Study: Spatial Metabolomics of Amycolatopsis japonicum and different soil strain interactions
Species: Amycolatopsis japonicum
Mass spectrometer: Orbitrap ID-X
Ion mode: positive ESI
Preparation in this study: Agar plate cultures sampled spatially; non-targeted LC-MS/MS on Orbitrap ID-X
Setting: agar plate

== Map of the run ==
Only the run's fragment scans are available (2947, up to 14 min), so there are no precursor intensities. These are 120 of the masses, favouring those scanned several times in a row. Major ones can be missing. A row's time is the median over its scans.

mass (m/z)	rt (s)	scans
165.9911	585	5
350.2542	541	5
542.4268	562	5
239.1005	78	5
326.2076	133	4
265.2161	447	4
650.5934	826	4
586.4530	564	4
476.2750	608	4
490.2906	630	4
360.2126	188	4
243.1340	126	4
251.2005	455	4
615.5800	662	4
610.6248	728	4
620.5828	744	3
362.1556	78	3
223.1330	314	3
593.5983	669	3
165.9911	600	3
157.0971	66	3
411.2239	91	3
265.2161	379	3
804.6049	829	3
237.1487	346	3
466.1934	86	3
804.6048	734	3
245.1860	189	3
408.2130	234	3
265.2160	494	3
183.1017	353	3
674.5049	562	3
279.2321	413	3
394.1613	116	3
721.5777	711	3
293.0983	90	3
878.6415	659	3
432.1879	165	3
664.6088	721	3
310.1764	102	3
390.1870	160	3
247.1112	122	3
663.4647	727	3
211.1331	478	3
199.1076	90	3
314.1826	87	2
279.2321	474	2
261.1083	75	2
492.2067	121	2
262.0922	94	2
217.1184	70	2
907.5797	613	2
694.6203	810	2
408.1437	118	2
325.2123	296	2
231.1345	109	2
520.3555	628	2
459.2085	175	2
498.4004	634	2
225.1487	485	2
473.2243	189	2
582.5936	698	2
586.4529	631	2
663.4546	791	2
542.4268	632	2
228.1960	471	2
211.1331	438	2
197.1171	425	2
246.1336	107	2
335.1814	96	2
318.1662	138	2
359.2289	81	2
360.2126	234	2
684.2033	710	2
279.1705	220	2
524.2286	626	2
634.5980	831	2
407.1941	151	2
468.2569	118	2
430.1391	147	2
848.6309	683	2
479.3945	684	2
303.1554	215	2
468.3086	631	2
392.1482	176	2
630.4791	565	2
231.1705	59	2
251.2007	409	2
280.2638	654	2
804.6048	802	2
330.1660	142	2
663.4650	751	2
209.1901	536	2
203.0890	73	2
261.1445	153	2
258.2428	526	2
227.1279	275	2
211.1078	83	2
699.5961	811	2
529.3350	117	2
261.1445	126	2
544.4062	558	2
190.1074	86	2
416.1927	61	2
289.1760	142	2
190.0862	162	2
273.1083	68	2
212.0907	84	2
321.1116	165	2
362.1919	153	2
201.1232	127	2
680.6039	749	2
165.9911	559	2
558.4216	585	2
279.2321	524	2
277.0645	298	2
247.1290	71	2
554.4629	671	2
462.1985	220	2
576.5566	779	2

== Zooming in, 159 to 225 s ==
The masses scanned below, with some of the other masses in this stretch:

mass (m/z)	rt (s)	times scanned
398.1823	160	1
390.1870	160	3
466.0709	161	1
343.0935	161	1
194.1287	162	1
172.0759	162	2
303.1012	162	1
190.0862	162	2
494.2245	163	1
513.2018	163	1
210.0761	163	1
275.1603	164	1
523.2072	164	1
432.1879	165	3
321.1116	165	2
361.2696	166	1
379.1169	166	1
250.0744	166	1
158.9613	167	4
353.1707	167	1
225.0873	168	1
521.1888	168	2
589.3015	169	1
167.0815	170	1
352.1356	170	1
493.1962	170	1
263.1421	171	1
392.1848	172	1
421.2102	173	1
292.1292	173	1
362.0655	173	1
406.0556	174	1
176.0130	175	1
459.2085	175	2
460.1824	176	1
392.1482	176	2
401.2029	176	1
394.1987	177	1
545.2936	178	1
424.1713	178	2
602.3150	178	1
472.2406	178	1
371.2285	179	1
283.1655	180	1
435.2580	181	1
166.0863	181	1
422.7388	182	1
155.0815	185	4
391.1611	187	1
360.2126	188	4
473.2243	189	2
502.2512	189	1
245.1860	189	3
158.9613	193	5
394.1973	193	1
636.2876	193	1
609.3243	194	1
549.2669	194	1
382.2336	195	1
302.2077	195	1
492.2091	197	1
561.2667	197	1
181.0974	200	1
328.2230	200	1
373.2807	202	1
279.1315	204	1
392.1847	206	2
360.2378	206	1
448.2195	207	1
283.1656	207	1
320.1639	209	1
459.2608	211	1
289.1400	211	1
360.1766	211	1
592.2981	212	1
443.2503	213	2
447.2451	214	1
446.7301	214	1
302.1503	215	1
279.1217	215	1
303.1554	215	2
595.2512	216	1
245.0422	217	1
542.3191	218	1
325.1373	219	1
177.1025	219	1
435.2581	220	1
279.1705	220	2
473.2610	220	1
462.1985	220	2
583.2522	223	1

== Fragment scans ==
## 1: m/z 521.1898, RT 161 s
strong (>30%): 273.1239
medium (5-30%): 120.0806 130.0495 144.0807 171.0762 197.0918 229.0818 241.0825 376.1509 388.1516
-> Low-mass fragments fit 171.0762 C7H11N2O3+, 144.0807 C10H10N+, 130.0495 C5H8NO3+, 120.0806 C8H10N+. Formula candidates: C26H30N2NaO8+, score 0.46. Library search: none.

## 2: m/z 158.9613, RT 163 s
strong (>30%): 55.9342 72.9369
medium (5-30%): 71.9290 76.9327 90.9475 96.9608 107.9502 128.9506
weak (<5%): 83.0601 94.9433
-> Reads as salt cluster ion. Estimated probability 0.80.

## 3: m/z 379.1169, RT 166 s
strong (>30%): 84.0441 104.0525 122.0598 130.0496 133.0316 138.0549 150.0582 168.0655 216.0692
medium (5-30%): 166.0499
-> C14H23N2O8S+; most likely C14H22N2O8S as [M+H]+. No structure assigned. Estimated probability 0.99. Class: Carboxylic acids and derivatives.
Peak assignments:
- 84.0441 C4H6NO+
- 104.0525 C4H10NS+
- 122.0598 C7H8NO+
- 130.0496 C5H8NO3+
- 133.0316 C5H9O2S+
- 138.0549 C7H8NO2+
- 150.0582 C5H12NO2S+
- 166.0499 C8H8NO3+
- 168.0655 C8H10NO3+
- 216.0692 C9H14NO3S+ (loss of C5H9NO5)
Chance of each structure for C14H22N2O8S [M+H]+:
- CSCCC(NC(=O)CCC(NC(=O)CCC(=O)O)C(=O)O)C(=O)O (in silico) (0.21)
- none of these (0.79)

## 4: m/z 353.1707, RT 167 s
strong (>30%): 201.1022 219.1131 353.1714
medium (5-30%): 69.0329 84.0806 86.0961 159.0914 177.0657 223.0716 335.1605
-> C17H25N2O6+; most likely C17H24N2O6 as [M+H]+. No structure assigned. Estimated probability 0.89.
Peak assignments:
- 69.0329 C4H5O+
- 84.0806 C5H10N+
- 86.0961 C5H12N+
- 159.0914 C10H11N2+ (loss of C7H14O6)
- 177.0657 C9H9N2O2+ (loss of C8H16O4)
- 201.1022 C12H13N2O+ (loss of C5H12O5)
- 219.1131 C12H15N2O2+ (loss of C5H10O4)
- 223.0716 C10H11N2O4+ (loss of C7H14O2)
- 335.1605 C17H23N2O5+ (loss of H2O)
- 353.1714 C17H25N2O6+ precursor

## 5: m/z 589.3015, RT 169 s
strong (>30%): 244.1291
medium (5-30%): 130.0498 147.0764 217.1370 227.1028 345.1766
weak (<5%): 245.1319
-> C25H45N6O8S+; most likely C25H44N6O8S as [M+H]+. No structure assigned. Estimated probability 1.00. Class: Polypeptides.
Peak assignments:
- 130.0498 C5H8NO3+
- 147.0764 C5H11N2O3+
- 217.1370 C10H21N2OS+
- 244.1291 C10H18N3O4+
- 345.1766 C14H25N4O6+

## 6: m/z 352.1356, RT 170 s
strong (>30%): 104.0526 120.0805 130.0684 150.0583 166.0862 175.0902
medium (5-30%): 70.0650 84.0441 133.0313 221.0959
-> C13H26N3O4S2+; most likely C13H25N3O4S2 as [M+H]+. No structure assigned. Estimated probability 0.95. Class: Carboxylic acids and derivatives.
Peak assignments:
- 70.0650 C4H8N+
- 84.0441 C4H6NO+
- 104.0526 C4H10NS+
- 120.0805 C8H10N+
- 130.0684 C6H12NS+
- 133.0313 C5H9O2S+
- 150.0583 C5H12NO2S+
- 166.0862 C9H12NO2+
- 175.0902 C7H15N2OS+ (loss of C6H11NO3S)
- 221.0959 C8H17N2O3S+ (loss of C5H9NOS)
Chance of each structure for C13H25N3O4S2 [M+H]+:
- Met-Ala-Met, CSCCC(N)C(=O)NC(C)C(=O)NC(CCSC)C(=O)O (0.40)
- none of these (0.60)

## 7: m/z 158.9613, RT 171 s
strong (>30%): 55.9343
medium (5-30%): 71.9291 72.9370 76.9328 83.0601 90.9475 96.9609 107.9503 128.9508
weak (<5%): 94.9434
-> Reads as salt cluster ion. Estimated probability 0.80.

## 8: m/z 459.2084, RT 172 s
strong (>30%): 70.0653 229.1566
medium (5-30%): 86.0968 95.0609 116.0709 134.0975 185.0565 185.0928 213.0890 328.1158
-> C19H31N4O9+; most likely C19H30N4O9 as [M+H]+. No structure assigned. This scan alone may not settle the call. Estimated probability 0.92.
Peak assignments:
- 70.0653 C4H8N+
- 86.0968 C5H12N+
- 95.0609 C5H7N2+
- 116.0709 C5H10NO2+
- 213.0890 C12H11N3O+•
- 229.1566 C14H19N3+•

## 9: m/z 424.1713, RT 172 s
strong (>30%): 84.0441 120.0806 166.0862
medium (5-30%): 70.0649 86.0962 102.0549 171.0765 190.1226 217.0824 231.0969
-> Tentatively Glu-Glu-Phe, NC(CCC(=O)O)C(=O)NC(CCC(=O)O)C(=O)NC(Cc1ccccc1)C(=O)O or a related isomer (C19H25N3O8, [M+H]+). Estimated probability 0.64. Class: Polypeptides.
Peak assignments:
- 70.0649 C4H8N+
- 84.0441 C4H6NO+
- 86.0962 C5H12N+
- 102.0549 C4H8NO2+
- 120.0806 C8H10N+
- 166.0862 C9H12NO2+
- 171.0765 C7H11N2O3+
- 190.1226 C12H16NO+
- 217.0824 C8H13N2O5+
- 231.0969 C9H15N2O5+ (loss of C10H11NO3)

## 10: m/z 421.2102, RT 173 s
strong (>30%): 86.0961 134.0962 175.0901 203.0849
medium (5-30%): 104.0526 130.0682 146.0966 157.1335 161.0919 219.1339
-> Low-mass fragments fit 161.0919 C6H13N2O3+, 157.1335 C8H17N2O+, 146.0966 C10H12N+, 134.0962 C9H12N+, 86.0961 C5H12N+. Commonly read as 86.0961 (leucine or isoleucine immonium), though other structures fit. No confident formula. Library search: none.

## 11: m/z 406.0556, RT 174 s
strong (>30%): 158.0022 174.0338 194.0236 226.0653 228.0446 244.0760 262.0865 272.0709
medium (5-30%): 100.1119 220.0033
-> Low-mass fragments fit 100.1119 C6H14N+. No confident formula. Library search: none.

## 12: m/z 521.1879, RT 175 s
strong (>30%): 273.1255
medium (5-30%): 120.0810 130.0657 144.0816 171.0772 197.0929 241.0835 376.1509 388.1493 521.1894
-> Low-mass fragments fit 120.0810 C8H10N+. No confident formula. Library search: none.

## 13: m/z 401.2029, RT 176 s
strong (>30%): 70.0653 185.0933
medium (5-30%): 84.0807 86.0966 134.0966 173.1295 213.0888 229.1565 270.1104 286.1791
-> C17H29N4O7+; most likely C17H28N4O7 as [M+H]+. No structure assigned. Estimated probability 0.91. Class: Polypeptides. This scan alone may not settle the call.
Peak assignments:
- 70.0653 C4H8N+
- 84.0807 C5H10N+
- 86.0966 C5H12N+
- 134.0966 C9H12N+
- 213.0888 C12H11N3O+•
- 229.1565 C14H19N3+•
- 270.1104 C14H14N4O2+•
- 286.1791 C16H22N4O+•
Chance of each structure for C17H28N4O7 [M+H]+:
- CCC(C)C(NC(=O)C1CCCN1C(=O)CNC(=O)C(N)CC(=O)O)C(=O)O (in silico) (0.08)
- CC(C)CC(NC(=O)C1CCCN1C(=O)CNC(=O)C(N)CC(=O)O)C(=O)O (in silico) (0.03)
- none of these (0.89)

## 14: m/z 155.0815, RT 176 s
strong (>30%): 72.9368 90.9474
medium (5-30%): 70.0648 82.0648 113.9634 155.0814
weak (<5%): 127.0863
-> Tentative composition C7H11N2O2+. Much of the strong signal is not assigned to this ion.

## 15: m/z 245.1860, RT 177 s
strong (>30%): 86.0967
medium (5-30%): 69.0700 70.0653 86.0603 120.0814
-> Tentatively Leucylleucine, CC(C)CC(N)C(=O)NC(CC(C)C)C(=O)O or a related isomer (C12H24N2O3, [M+H]+). Estimated probability 0.70. Class: Carboxylic acids and derivatives.
Peak assignments:
- 69.0700 C5H9+ (loss of C7H16N2O3)
- 70.0653 C4H8N+ (loss of C8H17NO3)
- 86.0603 C4H8NO+ (loss of C8H17NO2)
- 86.0967 C5H12N+ (loss of C7H13NO3)
- 120.0814 C8H10N+
Chance of each structure for C12H24N2O3 [M+H]+:
- Leucylleucine, CC(C)CC(N)C(=O)NC(CC(C)C)C(=O)O (0.10)
- Isoleucylisoleucine, CCC(C)C(N)C(=O)NC(C(=O)O)C(C)CC (0.05)
- H-Leu-Ile-OH, CCC(C)C(NC(=O)C(N)CC(C)C)C(=O)O (0.04)
- none of these (0.81)

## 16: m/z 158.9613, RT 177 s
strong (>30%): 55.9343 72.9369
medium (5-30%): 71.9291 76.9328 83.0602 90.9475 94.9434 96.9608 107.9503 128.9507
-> Reads as salt cluster ion. Estimated probability 0.80.

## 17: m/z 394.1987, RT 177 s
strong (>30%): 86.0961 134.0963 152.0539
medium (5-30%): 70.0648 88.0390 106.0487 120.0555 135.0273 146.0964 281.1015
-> Low-mass fragments fit 146.0964 C10H12N+, 134.0963 C9H12N+, 120.0555 C6H6N3+, 88.0390 C3H6NO2+, 86.0961 C5H12N+, 70.0648 C4H8N+. Commonly read as 86.0961 (leucine or isoleucine immonium), 70.0648 (proline immonium), though other structures fit. No confident formula. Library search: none.

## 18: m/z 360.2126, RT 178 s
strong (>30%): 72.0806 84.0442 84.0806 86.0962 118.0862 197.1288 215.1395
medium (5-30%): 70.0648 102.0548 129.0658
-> C16H30N3O6+; most likely C16H29N3O6 as [M+H]+. No structure assigned. Estimated probability 0.88. Class: Carboxylic acids and derivatives. This scan alone may not settle the call.
Peak assignments:
- 70.0648 C4H8N+
- 72.0806 C4H10N+
- 84.0442 C4H6NO+
- 84.0806 C5H10N+
- 86.0962 C5H12N+
- 102.0548 C4H8NO2+
- 118.0862 C5H12NO2+
- 129.0658 C5H9N2O2+
- 197.1288 C10H17N2O2+ (loss of C6H13NO4)
- 215.1395 C10H19N2O3+ (loss of C6H11NO3)

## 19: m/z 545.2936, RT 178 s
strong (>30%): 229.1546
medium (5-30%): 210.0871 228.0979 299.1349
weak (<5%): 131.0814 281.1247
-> Tentative composition C23H41N6O9+. Another ion of the same compound would help confirm this. Estimated probability 0.51.
Peak assignments:
- 131.0814 C5H11N2O2+
- 210.0871 C9H12N3O3+
- 228.0979 C9H14N3O4+
- 229.1546 C11H21N2O3+
- 281.1247 C12H17N4O4+
- 299.1349 C12H19N4O5+

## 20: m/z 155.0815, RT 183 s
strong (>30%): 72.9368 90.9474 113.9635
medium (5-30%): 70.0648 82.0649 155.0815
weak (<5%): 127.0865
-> Tentative composition C7H11N2O2+. Much of the strong signal is not assigned to this ion.

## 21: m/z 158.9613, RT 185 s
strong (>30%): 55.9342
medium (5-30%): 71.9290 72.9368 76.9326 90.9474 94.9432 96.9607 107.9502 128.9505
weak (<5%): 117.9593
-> Reads as salt cluster ion. Estimated probability 0.80.

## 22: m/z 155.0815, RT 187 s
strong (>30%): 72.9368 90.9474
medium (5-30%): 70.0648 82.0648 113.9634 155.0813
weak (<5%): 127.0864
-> Tentative composition C7H11N2O2+. Much of the strong signal is not assigned to this ion.

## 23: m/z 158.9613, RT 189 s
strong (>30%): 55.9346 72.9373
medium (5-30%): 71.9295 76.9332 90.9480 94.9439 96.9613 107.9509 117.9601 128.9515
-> Reads as salt cluster ion. Estimated probability 0.80.

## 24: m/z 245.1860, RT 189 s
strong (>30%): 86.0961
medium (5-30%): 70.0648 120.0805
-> Tentatively H-Leu-Ile-OH, CCC(C)C(NC(=O)C(N)CC(C)C)C(=O)O or a related isomer (C12H24N2O3, [M+H]+). Estimated probability 0.57. Class: Carboxylic acids and derivatives.
Peak assignments:
- 70.0648 C4H8N+ (loss of C8H17NO3)
- 86.0961 C5H12N+ (loss of C7H13NO3)
- 120.0805 C8H10N+

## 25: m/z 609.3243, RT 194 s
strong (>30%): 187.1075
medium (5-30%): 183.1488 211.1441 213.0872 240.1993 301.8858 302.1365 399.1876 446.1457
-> No confident formula. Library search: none.

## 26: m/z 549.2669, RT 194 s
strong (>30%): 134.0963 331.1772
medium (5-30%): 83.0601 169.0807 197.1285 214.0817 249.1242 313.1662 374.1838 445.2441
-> Low-mass fragments fit 134.0963 C9H12N+, 83.0601 C4H7N2+. Formula candidates: C25H37N6O8+, score 0.09. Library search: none.

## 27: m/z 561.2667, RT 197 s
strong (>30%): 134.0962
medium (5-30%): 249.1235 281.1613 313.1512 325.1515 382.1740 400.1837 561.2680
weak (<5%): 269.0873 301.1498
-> Low-mass fragments fit 134.0962 C9H12N+. No confident formula. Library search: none.

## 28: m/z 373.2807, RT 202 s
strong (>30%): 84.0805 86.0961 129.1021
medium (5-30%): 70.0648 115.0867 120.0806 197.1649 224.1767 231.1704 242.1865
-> Tentatively Leu-Lys-Leu, CC(C)CC(N)C(=O)NC(CCCCN)C(=O)NC(CC(C)C)C(=O)O or a related isomer (C18H36N4O4, [M+H]+). Estimated probability 0.52. Class: Polypeptides.
Peak assignments:
- 70.0648 C4H8N+
- 84.0805 C5H10N+
- 86.0961 C5H12N+
- 115.0867 C5H11N2O+
- 120.0806 C8H10N+
- 129.1021 C6H13N2O+
- 197.1649 C11H21N2O+ (loss of C7H16N2O3)
- 231.1704 C11H23N2O3+ (loss of C7H14N2O)
- 242.1865 C12H24N3O2+ (loss of C6H13NO2)

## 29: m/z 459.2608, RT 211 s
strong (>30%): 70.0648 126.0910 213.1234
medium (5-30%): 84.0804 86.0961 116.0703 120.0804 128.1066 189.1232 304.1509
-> C24H35N4O5+; most likely C24H34N4O5 as [M+H]+. No structure assigned. Estimated probability 0.93. Class: Polypeptides.
Peak assignments:
- 70.0648 C4H8N+
- 84.0804 C5H10N+
- 86.0961 C5H12N+
- 116.0703 C5H10NO2+
- 120.0804 C8H10N+
- 126.0910 C7H12NO+
- 128.1066 C7H14NO+
- 189.1232 C8H17N2O3+
- 213.1234 C10H17N2O3+
Chance of each structure for C24H34N4O5 [M+H]+:
- CC(C)C(NC(=O)C(N)Cc1ccccc1)C(=O)N1CCCC1C(=O)N1CCCC1C(=O)O (in silico) (0.15)
- none of these (0.85)

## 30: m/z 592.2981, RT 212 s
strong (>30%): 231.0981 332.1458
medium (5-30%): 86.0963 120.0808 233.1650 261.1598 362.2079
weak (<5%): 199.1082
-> C28H42N5O9+; most likely C28H41N5O9 as [M+H]+. No structure assigned. Estimated probability 1.00.
Peak assignments:
- 86.0963 C5H12N+
- 120.0808 C8H10N+
- 199.1082 C9H15N2O3+
- 231.0981 C9H15N2O5+
- 233.1650 C14H21N2O+
- 261.1598 C15H21N2O2+
- 362.2079 C19H28N3O4+

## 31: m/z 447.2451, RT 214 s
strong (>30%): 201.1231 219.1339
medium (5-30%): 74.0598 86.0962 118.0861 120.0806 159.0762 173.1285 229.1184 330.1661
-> C19H35N4O8+; most likely C19H34N4O8 as [M+H]+. No structure assigned. Estimated probability 0.98. Class: Polypeptides.
Peak assignments:
- 74.0598 C3H8NO+
- 86.0962 C5H12N+
- 118.0861 C5H12NO2+
- 120.0806 C8H10N+
- 159.0762 C6H11N2O3+
- 173.1285 C8H17N2O2+
- 201.1231 C9H17N2O3+
- 219.1339 C9H19N2O4+
- 229.1184 C10H17N2O4+
- 330.1661 C14H24N3O6+ (loss of C5H11NO2)

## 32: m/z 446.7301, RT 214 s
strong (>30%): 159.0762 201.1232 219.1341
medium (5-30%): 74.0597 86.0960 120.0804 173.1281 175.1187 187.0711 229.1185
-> Low-mass fragments fit 173.1281 C8H17N2O2+, 159.0762 C6H11N2O3+, 120.0804 C8H10N+, 86.0960 C5H12N+, 74.0597 C3H8NO+. Commonly read as 120.0804 (phenylalanine immonium), 86.0960 (leucine or isoleucine immonium), though other structures fit. No confident formula. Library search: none.

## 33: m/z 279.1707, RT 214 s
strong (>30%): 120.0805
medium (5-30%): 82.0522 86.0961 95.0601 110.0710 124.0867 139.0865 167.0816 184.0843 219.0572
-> The ion is C15H23N2O3+. Estimated probability 0.99. Class: Carboxylic acids and derivatives. Possibly formed in the source.
Peak assignments:
- 86.0961 C5H12N+ (loss of C10H11NO3)
- 95.0601 C5H7N2+ (loss of C10H16O3)
- 120.0805 C8H10N+ (loss of C7H13NO3)
- 139.0865 C7H11N2O+ (loss of C8H12O2)
- 167.0816 C8H11N2O2+ (loss of C7H12O)
- 184.0843 C8H12N2O3+•

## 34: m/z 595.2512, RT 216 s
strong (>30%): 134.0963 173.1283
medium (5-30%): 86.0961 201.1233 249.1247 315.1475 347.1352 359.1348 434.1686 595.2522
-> Low-mass fragments fit 173.1283 C8H17N2O2+, 134.0963 C9H12N+, 86.0961 C5H12N+. No confident formula. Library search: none.

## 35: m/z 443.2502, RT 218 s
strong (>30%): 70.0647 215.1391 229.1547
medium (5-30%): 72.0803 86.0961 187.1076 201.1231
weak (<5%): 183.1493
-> C20H35N4O7+; most likely C20H34N4O7 as [M+H]+. No structure assigned. Estimated probability 0.97.
Peak assignments:
- 70.0647 C4H8N+
- 72.0803 C4H10N+
- 86.0961 C5H12N+
- 183.1493 C10H19N2O+
- 187.1076 C8H15N2O3+
- 201.1231 C9H17N2O3+
- 215.1391 C10H19N2O3+
- 229.1547 C11H21N2O3+
Chance of each structure for C20H34N4O7 [M+H]+:
- CC(C)CC(NC(=O)C1CCCN1C(=O)C(NC(=O)C(N)CC(=O)O)C(C)C)C(=O)O (in silico) (0.07)
- CCC(C)C(NC(=O)C1CCCN1C(=O)C(NC(=O)C(N)CC(=O)O)C(C)C)C(=O)O (in silico) (0.04)
- none of these (0.89)

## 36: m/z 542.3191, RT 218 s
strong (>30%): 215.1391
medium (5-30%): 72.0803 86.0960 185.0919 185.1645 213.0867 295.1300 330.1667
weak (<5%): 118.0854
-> C25H44N5O8+; most likely C25H43N5O8 as [M+H]+. No structure assigned. Estimated probability 0.99. Class: Polypeptides.
Peak assignments:
- 72.0803 C4H10N+
- 86.0960 C5H12N+
- 118.0854 C5H12NO2+
- 185.0919 C8H13N2O3+
- 185.1645 C10H21N2O+
- 213.0867 C9H13N2O4+
- 215.1391 C10H19N2O3+
- 330.1667 C16H26O7+•
Chance of each structure for C25H43N5O8 [M+H]+:
- CCC(C)C(NC(=O)C(N)C(C)C)C(=O)NC(CC(=O)O)C(=O)N1CCCC1C(=O)NC(C(=O)O)C(C)C (in silico) (0.06)
- CC(C)CC(NC(=O)C(N)C(C)C)C(=O)NC(CC(=O)O)C(=O)N1CCCC1C(=O)NC(C(=O)O)C(C)C (in silico) (0.04)
- none of these (0.90)

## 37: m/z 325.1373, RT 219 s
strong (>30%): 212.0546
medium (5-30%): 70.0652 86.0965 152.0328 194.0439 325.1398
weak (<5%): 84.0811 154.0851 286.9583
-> C13H22N2NaO6+; most likely C13H22N2O6 as [M+Na]+. No structure assigned. Estimated probability 0.99. Class: Carboxylic acids and derivatives.
Peak assignments:
- 70.0652 C4H8N+
- 84.0811 C5H10N+
- 86.0965 C5H12N+
- 154.0851 C8H12NO2+ (loss of C5H10NNaO4)
- 212.0546 C9H10NO5+
- 325.1398 C13H22N2NaO6+ precursor

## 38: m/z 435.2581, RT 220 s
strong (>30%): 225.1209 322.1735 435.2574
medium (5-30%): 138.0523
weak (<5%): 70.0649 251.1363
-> C20H36N4NaO5+; most likely C20H36N4O5 as [M+Na]+. No structure assigned. Estimated probability 0.99. Class: Polypeptides.
Peak assignments:
- 70.0649 C4H8N+
- 138.0523 C5H9NNaO2+
- 225.1209 C9H18N2NaO3+
- 251.1363 C11H20N2NaO3+ (loss of C9H16N2O2)
- 322.1735 C14H25N3NaO4+ (loss of C6H11NO)
- 435.2574 C20H36N4NaO5+ precursor

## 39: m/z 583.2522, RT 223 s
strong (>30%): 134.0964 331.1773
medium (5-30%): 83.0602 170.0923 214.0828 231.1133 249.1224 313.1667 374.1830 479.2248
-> Low-mass fragments fit 170.0923 C7H12N3O2+, 134.0964 C9H12N+, 83.0602 C4H7N2+. No confident formula. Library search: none.

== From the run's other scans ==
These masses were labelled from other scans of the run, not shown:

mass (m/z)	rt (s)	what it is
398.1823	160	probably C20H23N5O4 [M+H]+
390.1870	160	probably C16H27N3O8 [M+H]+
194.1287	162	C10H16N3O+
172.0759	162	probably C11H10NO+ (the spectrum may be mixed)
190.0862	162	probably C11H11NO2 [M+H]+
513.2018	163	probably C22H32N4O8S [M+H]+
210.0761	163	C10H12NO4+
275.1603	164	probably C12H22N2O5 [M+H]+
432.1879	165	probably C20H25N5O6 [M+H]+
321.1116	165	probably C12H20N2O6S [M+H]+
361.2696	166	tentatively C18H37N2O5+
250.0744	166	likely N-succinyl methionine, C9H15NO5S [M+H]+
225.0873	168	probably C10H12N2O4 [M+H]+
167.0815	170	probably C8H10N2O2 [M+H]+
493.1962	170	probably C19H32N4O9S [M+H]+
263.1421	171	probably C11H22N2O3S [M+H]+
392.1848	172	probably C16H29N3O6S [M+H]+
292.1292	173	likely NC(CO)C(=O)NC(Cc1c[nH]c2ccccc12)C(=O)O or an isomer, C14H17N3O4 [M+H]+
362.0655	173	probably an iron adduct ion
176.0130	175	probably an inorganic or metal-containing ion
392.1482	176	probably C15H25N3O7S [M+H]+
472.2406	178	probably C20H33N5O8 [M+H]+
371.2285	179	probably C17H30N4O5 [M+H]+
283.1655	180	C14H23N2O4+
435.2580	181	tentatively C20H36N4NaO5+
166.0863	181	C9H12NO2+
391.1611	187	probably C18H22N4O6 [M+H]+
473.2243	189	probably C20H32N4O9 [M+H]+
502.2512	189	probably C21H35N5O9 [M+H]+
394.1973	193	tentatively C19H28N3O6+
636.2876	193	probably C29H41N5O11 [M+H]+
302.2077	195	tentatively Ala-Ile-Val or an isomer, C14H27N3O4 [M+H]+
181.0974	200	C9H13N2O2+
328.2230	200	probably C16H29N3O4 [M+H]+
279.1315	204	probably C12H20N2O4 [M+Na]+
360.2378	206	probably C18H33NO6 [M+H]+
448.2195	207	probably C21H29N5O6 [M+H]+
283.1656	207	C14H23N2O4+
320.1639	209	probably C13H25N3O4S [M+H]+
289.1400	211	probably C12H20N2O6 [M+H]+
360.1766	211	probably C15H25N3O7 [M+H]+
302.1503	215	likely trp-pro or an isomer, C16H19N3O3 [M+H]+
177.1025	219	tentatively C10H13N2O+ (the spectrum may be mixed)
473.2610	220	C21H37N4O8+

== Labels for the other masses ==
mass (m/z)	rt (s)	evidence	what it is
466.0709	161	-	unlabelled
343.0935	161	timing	probably [M+Na]+ of the molecule that gives 321.1116 (C12H20N2O6S)
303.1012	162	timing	probably [M+H-H2O]+ of the molecule that gives 321.1116 (C12H20N2O6S)
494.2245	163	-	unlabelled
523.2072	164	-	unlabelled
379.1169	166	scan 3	probably C14H22N2O8S [M+H]+
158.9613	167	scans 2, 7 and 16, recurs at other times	probably a salt cluster ion (perhaps background, or a peak's tail)
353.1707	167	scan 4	probably C17H24N2O6 [M+H]+
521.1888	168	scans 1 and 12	unlabelled
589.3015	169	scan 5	probably C25H44N6O8S [M+H]+
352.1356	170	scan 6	probably C13H25N3O4S2 [M+H]+
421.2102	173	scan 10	unlabelled
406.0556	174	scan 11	unlabelled
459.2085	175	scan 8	probably C19H30N4O9 [M+H]+
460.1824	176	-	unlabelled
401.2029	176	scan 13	probably C17H28N4O7 [M+H]+
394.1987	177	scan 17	unlabelled
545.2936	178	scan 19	tentatively C23H41N6O9+
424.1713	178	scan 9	tentatively Glu-Glu-Phe or an isomer, C19H25N3O8 [M+H]+
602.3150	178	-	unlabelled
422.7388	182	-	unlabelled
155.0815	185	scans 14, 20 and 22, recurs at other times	tentatively C7H11N2O2+ (the spectrum may be mixed) (perhaps background, or a peak's tail)
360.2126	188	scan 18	probably C16H29N3O6 [M+H]+
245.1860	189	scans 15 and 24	tentatively Leucylleucine or an isomer, C12H24N2O3 [M+H]+
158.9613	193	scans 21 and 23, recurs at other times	probably a salt cluster ion (perhaps background, or a peak's tail)
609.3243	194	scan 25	unlabelled
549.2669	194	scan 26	unlabelled
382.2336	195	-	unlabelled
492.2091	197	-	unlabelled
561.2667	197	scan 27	unlabelled
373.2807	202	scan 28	tentatively Leu-Lys-Leu or an isomer, C18H36N4O4 [M+H]+
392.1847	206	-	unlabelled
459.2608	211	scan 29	probably C24H34N4O5 [M+H]+
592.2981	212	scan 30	probably C28H41N5O9 [M+H]+
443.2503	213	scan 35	probably C20H34N4O7 [M+H]+
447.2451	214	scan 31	probably C19H34N4O8 [M+H]+
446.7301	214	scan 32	unlabelled
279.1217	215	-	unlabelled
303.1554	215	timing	probably [M+H]+ of the molecule that gives 325.1373 (C13H22N2O6)
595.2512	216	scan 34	unlabelled
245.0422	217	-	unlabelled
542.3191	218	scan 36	probably C25H43N5O8 [M+H]+
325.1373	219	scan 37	probably C13H22N2O6 [M+Na]+
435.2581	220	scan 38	probably C20H36N4O5 [M+Na]+
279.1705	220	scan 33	C15H23N2O3+
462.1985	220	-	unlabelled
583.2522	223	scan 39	unlabelled

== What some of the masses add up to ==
- At 165 s, 3 masses probably come from one molecule, C12H20N2O6S: 321.1116 [M+H]+, 343.0935 [M+Na]+ and 303.1012 [M+H-H2O]+.
- At 219 s, 2 masses probably come from one molecule, C13H22N2O6: 325.1373 [M+Na]+ and 303.1554 [M+H]+.